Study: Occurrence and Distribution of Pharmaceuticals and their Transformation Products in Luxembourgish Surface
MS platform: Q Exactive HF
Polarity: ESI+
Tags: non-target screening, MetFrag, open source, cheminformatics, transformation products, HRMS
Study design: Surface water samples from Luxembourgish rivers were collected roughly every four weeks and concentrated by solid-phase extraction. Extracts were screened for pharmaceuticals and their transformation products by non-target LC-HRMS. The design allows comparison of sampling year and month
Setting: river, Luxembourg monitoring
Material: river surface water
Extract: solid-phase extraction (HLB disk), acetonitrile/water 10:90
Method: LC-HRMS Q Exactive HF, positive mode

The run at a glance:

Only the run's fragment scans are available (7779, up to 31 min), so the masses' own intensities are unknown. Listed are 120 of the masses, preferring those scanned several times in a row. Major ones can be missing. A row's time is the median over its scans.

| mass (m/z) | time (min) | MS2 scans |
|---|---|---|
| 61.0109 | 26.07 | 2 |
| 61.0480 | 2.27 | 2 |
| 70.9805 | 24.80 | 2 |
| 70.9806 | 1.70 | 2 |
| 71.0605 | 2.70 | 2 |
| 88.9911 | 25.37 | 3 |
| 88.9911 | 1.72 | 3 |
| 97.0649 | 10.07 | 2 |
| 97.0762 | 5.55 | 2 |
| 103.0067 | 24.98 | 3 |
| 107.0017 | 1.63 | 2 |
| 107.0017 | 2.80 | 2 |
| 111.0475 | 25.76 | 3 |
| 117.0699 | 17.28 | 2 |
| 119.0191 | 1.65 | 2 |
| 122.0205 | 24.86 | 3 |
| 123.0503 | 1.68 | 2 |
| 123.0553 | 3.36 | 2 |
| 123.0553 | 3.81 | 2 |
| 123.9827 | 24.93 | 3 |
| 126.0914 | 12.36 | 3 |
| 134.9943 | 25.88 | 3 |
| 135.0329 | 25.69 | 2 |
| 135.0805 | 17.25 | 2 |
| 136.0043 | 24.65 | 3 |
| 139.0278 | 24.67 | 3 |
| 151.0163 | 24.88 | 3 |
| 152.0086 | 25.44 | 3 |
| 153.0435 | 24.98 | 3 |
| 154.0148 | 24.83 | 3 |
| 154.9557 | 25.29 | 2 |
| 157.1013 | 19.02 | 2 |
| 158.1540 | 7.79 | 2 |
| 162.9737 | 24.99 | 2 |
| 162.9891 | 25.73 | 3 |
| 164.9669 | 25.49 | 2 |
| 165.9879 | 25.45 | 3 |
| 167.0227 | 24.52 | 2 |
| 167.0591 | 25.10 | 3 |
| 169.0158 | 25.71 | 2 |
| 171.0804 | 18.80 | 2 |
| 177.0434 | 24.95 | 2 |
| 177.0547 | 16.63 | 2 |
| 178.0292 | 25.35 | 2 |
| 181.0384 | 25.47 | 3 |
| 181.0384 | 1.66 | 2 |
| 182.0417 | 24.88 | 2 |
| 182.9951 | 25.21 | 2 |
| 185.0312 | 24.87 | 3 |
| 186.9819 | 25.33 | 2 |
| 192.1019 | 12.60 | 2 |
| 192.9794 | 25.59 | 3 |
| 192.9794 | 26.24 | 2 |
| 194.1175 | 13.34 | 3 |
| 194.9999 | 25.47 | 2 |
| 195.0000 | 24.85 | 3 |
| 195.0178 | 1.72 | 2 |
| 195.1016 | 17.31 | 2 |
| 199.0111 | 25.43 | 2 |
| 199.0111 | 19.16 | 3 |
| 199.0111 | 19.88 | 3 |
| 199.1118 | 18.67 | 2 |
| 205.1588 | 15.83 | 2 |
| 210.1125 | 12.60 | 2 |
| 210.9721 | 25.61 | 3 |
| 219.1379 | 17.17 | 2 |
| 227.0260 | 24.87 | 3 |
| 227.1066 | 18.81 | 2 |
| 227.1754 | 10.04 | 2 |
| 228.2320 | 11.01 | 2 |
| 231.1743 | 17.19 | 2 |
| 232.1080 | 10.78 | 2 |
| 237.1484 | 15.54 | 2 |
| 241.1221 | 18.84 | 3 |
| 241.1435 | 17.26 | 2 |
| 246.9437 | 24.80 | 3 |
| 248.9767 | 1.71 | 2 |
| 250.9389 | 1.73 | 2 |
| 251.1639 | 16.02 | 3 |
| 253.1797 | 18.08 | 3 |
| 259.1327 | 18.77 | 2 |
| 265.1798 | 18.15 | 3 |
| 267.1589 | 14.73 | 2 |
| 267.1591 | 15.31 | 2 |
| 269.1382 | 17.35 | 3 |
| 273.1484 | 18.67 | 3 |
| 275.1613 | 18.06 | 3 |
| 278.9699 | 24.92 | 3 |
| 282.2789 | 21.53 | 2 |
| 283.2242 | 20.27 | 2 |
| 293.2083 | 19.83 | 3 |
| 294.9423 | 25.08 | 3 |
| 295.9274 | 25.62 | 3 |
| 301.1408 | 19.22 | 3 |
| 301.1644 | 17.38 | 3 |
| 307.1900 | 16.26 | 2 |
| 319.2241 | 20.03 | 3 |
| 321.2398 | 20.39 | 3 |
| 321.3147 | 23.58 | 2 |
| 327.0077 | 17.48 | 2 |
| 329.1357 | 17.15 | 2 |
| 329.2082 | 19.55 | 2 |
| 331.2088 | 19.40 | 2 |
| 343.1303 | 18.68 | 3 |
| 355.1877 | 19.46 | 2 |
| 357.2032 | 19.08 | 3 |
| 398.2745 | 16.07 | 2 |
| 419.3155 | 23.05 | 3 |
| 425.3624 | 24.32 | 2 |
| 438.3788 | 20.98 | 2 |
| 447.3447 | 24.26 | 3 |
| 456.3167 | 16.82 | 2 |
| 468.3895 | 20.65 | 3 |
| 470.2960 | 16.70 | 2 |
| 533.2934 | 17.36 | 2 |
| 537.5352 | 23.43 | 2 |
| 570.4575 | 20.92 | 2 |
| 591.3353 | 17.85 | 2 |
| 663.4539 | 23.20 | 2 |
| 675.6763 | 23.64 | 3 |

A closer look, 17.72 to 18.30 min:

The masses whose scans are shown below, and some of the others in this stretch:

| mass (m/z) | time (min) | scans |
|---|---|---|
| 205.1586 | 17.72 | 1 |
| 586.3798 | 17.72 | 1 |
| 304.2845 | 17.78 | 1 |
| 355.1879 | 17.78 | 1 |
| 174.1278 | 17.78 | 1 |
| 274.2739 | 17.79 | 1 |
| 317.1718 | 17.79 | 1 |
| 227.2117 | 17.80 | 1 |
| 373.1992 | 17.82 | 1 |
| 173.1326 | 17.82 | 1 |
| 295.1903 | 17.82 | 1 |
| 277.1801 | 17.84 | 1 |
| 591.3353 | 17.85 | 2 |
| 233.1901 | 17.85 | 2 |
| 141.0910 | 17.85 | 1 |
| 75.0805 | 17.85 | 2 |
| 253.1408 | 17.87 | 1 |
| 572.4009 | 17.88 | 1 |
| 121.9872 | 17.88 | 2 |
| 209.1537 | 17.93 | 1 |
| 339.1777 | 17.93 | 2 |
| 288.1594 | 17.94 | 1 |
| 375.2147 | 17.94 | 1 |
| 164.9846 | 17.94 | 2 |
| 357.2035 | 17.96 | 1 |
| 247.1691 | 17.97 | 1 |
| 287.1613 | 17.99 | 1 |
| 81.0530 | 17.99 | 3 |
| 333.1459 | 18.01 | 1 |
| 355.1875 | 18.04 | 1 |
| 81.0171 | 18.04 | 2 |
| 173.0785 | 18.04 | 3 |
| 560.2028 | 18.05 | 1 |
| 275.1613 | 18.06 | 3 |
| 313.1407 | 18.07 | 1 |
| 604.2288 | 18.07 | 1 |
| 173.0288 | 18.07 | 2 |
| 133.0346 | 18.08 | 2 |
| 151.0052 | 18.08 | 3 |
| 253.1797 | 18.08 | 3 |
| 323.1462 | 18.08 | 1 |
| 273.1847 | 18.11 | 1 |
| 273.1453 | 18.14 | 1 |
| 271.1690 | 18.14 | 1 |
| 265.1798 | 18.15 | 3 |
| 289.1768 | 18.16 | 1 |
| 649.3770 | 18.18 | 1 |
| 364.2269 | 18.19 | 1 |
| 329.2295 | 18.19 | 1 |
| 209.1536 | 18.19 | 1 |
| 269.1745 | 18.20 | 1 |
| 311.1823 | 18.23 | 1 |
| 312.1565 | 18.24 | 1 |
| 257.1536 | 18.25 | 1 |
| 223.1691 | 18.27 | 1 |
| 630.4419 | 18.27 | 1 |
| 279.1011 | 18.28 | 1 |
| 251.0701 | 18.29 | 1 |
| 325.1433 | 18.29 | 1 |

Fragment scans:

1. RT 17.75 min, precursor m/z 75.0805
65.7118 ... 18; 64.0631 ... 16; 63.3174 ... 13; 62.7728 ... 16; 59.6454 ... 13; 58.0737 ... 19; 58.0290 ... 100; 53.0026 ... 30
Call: Likely formula C4H10O ([M+H]+, ion C4H11O+).

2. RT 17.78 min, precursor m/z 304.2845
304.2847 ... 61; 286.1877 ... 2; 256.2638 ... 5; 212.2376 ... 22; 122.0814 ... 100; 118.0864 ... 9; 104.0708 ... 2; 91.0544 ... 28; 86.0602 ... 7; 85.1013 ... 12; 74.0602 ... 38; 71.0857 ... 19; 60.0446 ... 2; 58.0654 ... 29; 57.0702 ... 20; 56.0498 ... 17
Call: Peaks explained: 212.2376 C14H30N+, 122.0814 C4H12NO3+, 91.0544 C7H7+, 74.0602 C3H8NO+, 58.0654 C3H8N+, 57.0702 C4H9+. Ion formula C17H38NO3+; adduct and structure open. Estimated probability 0.96.

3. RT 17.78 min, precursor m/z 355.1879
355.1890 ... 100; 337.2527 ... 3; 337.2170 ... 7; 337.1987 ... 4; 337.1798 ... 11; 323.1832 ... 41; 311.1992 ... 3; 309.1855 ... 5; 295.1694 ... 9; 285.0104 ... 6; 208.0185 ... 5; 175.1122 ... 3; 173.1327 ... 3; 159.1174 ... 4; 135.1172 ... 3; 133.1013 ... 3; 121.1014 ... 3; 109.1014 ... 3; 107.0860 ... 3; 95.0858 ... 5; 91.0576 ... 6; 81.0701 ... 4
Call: Ion formula C20H28NaO4+; adduct and structure open. Another ion of the same compound would help confirm this.

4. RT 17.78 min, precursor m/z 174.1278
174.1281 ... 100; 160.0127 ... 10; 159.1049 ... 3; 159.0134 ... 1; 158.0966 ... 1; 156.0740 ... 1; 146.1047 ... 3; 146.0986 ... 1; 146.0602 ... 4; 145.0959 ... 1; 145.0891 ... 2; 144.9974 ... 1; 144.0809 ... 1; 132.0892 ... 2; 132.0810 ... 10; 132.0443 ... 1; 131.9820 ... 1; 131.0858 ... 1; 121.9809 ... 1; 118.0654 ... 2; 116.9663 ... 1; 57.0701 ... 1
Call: Precursor loses C3H6 to 132.0810, C4H8 to 118.0654. Likely formula C12H15N ([M+H]+, ion C12H16N+).

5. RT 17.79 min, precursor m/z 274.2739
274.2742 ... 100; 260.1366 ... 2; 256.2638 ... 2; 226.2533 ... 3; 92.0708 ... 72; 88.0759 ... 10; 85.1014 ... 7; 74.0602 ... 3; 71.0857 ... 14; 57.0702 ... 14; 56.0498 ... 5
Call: Assigned ions: 92.0708 C3H10NO2+, 57.0702 C4H9+. Likely formula C16H35NO2 ([M+H]+, ion C16H36NO2+). Estimated probability 0.76.

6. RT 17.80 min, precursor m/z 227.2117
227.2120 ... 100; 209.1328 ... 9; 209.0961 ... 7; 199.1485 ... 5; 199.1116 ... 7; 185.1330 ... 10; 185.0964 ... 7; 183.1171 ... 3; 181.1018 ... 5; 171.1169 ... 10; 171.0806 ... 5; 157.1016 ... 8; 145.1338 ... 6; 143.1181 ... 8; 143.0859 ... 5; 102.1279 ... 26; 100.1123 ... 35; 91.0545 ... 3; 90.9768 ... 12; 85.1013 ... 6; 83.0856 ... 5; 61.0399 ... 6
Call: Assigned ions: 145.1338 C7H17N2O+, 143.1181 C7H15N2O+, 102.1279 C6H16N+, 100.1123 C6H14N+. Likely formula C13H26N2O ([M+H]+, ion C13H27N2O+). Estimated probability 0.93.
Structure candidates for C13H26N2O [M+H]+, most likely first:
- 1-cyclohexyl-3-(3-methylpentan-2-yl)urea, CCC(C)C(C)NC(=O)NC1CCCCC1 0.08
- 1-cyclohexyl-3-(3,3-dimethylbutan-2-yl)urea, CC(NC(=O)NC1CCCCC1)C(C)(C)C 0.06
- not listed 0.86

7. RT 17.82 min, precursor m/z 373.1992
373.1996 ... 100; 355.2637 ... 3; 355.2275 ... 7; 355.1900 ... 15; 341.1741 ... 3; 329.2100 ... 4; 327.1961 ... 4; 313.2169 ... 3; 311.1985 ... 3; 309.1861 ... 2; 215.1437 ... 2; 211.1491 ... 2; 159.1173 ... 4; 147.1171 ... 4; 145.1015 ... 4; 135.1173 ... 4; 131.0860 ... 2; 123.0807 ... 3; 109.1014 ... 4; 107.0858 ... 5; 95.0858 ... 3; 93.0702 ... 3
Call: Precursor loses H2O to 355.1900, CH4O to 341.1741, CO2 to 329.2100. Fragments: 355.1900 C20H28NaO4+, 329.2100 C19H30NaO3+, 109.1014 C8H13+, 107.0858 C8H11+. Best ion formula, uncertain: C20H30NaO5+. Estimated probability 0.70.
Structure candidates for C20H30O5 [M+Na]+, most likely first:
- Andrographolide, C=C1CCC2C(C)(CO)C(O)CCC2(C)C1CC=C1C(=O)OCC1O 0.22
- CC12CCC3C(C)(CO)C(O)CCC3(C)C1CC(C1=CCOC1=O)O2 0.04
- not listed 0.74

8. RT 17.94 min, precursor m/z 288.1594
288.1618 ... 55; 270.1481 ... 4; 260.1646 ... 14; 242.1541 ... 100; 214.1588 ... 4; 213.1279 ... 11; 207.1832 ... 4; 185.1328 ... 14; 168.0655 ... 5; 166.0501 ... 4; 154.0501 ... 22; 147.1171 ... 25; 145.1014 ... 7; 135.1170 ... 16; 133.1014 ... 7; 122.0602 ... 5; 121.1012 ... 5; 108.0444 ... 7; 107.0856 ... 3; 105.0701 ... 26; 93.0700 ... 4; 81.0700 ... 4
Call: Likely formula C17H21NO3 ([M+H]+, ion C17H22NO3+). Estimated probability 0.82.

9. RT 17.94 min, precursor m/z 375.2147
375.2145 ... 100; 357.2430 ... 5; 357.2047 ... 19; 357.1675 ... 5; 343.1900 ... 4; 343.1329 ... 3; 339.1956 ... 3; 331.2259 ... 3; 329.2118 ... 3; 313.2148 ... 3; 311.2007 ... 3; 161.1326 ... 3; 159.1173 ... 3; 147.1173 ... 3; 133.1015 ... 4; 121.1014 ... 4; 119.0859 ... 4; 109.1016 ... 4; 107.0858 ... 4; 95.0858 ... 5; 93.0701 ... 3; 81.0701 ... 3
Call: Precursor loses H2O to 357.2047, CH4O to 343.1900, CO2 to 331.2259. Likely formula C20H32O5 ([M+Na]+, ion C20H32NaO5+). Estimated probability 0.71.
Structure candidates for C20H32O5 [M+Na]+, most likely first:
- Thromboxane A2, CCCCCC(O)C=CC1OC2CC(O2)C1CC=CCCCC(=O)O 0.11
- not listed 0.89

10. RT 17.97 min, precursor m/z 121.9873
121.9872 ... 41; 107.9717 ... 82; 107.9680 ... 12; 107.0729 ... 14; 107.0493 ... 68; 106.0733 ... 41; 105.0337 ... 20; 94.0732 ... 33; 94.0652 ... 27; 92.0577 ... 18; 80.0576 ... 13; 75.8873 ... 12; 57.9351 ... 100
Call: Likely inorganic or metal-containing ion. This scan alone may not settle the call. Estimated probability 0.78.

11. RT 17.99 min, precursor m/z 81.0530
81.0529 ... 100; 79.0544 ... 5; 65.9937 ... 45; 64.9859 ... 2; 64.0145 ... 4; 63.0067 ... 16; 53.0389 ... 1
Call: Best ion formula, uncertain: C5H6N+. The selected precursor is its M+1 isotope peak.

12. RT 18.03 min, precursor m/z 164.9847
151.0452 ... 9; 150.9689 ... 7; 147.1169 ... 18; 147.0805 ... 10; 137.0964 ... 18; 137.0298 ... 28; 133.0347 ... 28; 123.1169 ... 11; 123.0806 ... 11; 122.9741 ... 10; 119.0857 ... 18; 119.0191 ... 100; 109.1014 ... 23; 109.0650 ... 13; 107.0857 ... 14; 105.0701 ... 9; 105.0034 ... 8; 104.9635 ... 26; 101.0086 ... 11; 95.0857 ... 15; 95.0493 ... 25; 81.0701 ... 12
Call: Precursor loses C2H2O to 122.9741, C2H4O2 to 104.9635.

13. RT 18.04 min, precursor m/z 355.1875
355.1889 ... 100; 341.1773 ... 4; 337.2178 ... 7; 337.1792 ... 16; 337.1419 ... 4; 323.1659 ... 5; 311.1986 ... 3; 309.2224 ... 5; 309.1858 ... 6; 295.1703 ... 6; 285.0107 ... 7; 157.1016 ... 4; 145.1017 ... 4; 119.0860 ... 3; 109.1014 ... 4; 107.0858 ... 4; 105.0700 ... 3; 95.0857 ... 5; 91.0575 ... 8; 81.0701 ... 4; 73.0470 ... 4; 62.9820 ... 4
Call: Precursor loses CO2 to 311.1986. Best ion formula, uncertain: C20H28NaO4+. Estimated probability 0.79.

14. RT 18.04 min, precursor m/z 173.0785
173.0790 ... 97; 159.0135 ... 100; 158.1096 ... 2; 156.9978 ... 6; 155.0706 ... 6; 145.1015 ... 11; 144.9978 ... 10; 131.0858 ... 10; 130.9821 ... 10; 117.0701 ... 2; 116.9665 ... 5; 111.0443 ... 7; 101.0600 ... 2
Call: Best ion formula, uncertain: C6H14NaO4+. Another ion of the same compound would help confirm this.

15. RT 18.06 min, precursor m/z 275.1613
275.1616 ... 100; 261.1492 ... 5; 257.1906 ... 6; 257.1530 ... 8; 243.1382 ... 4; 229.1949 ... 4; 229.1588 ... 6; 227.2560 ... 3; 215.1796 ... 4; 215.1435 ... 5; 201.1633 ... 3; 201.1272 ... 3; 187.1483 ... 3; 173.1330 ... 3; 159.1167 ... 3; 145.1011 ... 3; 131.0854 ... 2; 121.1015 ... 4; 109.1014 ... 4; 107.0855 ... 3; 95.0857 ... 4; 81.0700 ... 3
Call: Likely formula C15H24O3 ([M+Na]+, ion C15H24NaO3+). Another ion of the same compound would help confirm this. Estimated probability 0.83.

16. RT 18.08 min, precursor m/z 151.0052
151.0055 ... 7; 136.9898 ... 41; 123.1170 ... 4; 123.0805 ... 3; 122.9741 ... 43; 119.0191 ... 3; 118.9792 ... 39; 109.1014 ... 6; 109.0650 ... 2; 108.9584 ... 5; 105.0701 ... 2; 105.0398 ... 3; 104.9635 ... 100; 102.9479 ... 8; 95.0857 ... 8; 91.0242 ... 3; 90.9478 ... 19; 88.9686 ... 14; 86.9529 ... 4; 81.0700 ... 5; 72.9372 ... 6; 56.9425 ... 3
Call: Likely inorganic or metal-containing ion. Estimated probability 0.80.

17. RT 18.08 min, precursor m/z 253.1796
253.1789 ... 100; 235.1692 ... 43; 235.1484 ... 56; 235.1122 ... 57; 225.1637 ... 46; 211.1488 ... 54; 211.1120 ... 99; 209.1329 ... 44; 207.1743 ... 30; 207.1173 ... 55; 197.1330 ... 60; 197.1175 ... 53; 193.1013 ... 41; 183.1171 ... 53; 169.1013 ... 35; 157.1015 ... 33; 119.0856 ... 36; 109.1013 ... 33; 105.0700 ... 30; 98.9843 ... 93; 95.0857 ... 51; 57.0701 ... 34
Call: Appears at about the same time as scan 15, and the two masses fit one molecule, C15H24O3, as [M+Na]+ there and [M+H]+ here. That would make the ion C15H25O3+.

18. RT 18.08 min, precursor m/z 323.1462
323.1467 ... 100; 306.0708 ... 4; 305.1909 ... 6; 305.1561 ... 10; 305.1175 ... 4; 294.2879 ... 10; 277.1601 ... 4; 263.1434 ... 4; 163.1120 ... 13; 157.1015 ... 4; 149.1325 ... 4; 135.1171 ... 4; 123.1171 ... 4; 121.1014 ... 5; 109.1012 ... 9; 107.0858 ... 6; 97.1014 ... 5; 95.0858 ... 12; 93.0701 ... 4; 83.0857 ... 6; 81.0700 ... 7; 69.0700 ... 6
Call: Likely formula C15H24O6 ([M+Na]+, ion C15H24NaO6+). This scan alone may not settle the call. Estimated probability 0.73.

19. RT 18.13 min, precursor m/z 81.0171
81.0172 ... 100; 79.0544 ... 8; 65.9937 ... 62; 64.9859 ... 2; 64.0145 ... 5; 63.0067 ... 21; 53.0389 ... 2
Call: Precursor loses H2O to 63.0067.

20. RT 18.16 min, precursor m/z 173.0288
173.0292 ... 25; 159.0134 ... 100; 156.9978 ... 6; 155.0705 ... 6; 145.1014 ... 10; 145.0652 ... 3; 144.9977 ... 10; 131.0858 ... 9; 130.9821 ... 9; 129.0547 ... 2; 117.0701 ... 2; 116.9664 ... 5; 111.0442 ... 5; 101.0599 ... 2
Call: Precursor loses C2H4 to 144.9977.

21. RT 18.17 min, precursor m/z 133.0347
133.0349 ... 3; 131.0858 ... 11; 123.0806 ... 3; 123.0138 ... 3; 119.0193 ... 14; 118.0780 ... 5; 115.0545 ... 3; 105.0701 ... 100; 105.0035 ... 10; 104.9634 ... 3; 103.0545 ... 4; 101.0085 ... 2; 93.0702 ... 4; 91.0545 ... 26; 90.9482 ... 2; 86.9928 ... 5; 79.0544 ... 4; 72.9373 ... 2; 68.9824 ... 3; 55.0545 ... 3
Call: Reads as magnesium adduct ion (MgC3H9O4+). This scan alone may not settle the call. Estimated probability 0.81.

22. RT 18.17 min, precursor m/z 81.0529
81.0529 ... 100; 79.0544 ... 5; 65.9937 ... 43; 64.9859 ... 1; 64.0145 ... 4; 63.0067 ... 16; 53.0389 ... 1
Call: Best ion formula, uncertain: C5H6N+. The selected precursor is its M+1 isotope peak.

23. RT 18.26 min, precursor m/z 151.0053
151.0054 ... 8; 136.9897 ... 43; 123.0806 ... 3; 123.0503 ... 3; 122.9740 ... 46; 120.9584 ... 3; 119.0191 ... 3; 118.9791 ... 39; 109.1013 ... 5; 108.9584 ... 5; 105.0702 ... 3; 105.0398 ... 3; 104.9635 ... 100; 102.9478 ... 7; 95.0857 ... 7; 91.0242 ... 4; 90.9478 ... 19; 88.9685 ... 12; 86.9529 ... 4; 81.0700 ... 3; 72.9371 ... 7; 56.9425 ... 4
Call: Likely inorganic or metal-containing ion. Estimated probability 0.80.

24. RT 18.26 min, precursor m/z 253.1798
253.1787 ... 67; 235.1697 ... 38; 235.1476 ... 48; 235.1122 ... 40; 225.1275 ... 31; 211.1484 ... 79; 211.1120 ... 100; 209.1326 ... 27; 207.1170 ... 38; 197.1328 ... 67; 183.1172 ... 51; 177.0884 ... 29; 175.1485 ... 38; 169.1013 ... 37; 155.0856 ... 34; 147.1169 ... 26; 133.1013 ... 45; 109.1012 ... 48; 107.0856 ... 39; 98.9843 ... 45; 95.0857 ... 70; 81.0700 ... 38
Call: This mass peaks at the same time as that of scan 15, and together they fit one molecule, C15H24O3, as [M+Na]+ there and [M+H]+ here. That would make the ion C15H25O3+.

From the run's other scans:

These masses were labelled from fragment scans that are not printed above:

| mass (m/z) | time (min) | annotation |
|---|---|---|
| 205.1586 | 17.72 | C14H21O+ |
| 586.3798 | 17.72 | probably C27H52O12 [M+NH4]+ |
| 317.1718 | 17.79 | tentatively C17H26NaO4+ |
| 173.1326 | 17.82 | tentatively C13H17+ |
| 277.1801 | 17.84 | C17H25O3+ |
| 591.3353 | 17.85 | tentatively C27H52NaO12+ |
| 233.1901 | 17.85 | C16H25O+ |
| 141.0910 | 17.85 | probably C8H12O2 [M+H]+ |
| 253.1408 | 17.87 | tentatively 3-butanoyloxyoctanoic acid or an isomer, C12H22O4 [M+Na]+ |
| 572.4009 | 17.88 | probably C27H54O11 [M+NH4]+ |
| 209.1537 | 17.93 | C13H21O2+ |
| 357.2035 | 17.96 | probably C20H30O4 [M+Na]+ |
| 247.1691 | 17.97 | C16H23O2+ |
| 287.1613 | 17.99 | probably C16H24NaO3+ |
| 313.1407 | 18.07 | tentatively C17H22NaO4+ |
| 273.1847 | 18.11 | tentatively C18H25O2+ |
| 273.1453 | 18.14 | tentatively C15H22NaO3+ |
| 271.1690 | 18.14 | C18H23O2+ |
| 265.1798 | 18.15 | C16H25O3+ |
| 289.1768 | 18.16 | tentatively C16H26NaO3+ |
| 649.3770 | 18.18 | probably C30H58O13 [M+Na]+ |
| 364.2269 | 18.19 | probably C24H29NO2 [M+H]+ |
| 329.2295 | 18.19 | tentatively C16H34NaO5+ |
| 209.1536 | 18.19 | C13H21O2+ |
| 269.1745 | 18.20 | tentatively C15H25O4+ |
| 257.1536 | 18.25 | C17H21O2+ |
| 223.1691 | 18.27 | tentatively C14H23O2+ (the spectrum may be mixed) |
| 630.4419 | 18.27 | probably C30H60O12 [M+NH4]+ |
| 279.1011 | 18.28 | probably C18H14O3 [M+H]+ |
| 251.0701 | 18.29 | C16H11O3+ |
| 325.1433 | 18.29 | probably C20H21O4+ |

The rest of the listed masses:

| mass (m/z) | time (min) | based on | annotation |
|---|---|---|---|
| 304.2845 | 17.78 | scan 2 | C17H38NO3+ |
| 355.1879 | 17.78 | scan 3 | probably C20H28NaO4+ |
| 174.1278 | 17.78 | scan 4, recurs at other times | probably C12H15N [M+H]+ (perhaps background, or a peak's tail) |
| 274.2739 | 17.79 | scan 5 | probably C16H35NO2 [M+H]+ |
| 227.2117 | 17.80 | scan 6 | probably C13H26N2O [M+H]+ |
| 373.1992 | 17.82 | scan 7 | tentatively C20H30NaO5+ |
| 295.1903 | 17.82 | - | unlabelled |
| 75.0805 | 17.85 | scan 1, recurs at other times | probably C4H10O [M+H]+ (perhaps background, or a peak's tail) |
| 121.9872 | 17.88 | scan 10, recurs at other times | probably an inorganic or metal-containing ion (perhaps background, or a peak's tail) |
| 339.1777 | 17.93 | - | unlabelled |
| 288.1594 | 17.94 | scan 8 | probably C17H21NO3 [M+H]+ |
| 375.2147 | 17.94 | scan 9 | probably C20H32O5 [M+Na]+ |
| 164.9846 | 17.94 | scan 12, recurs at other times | unlabelled (perhaps background, or a peak's tail) |
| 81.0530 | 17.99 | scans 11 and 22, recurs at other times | perhaps an isotope peak of C5H6N+ (perhaps background, or a peak's tail) |
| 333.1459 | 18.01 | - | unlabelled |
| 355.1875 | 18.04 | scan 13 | tentatively C20H28NaO4+ |
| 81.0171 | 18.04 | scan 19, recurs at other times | unlabelled (perhaps background, or a peak's tail) |
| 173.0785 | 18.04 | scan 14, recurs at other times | tentatively C6H14NaO4+ (perhaps background, or a peak's tail) |
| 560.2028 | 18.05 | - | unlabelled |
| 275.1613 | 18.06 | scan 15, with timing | probably [M+Na]+ of the molecule that gives 253.1797 (C15H24O3) |
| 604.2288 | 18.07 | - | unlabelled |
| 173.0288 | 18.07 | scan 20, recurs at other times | unlabelled (perhaps background, or a peak's tail) |
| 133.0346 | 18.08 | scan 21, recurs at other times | probably a magnesium adduct ion (perhaps background, or a peak's tail) |
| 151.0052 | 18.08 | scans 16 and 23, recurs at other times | probably an inorganic or metal-containing ion (perhaps background, or a peak's tail) |
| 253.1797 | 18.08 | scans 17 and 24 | probably C15H24O3 [M+H]+ |
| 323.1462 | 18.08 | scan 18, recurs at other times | probably C15H24O6 [M+Na]+ (perhaps background, or a peak's tail) |
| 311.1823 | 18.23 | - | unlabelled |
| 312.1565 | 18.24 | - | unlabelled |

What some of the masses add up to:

- At 18.08 min, 2 masses probably come from one molecule, C15H24O3: 253.1797 [M+H]+ and 275.1613 [M+Na]+.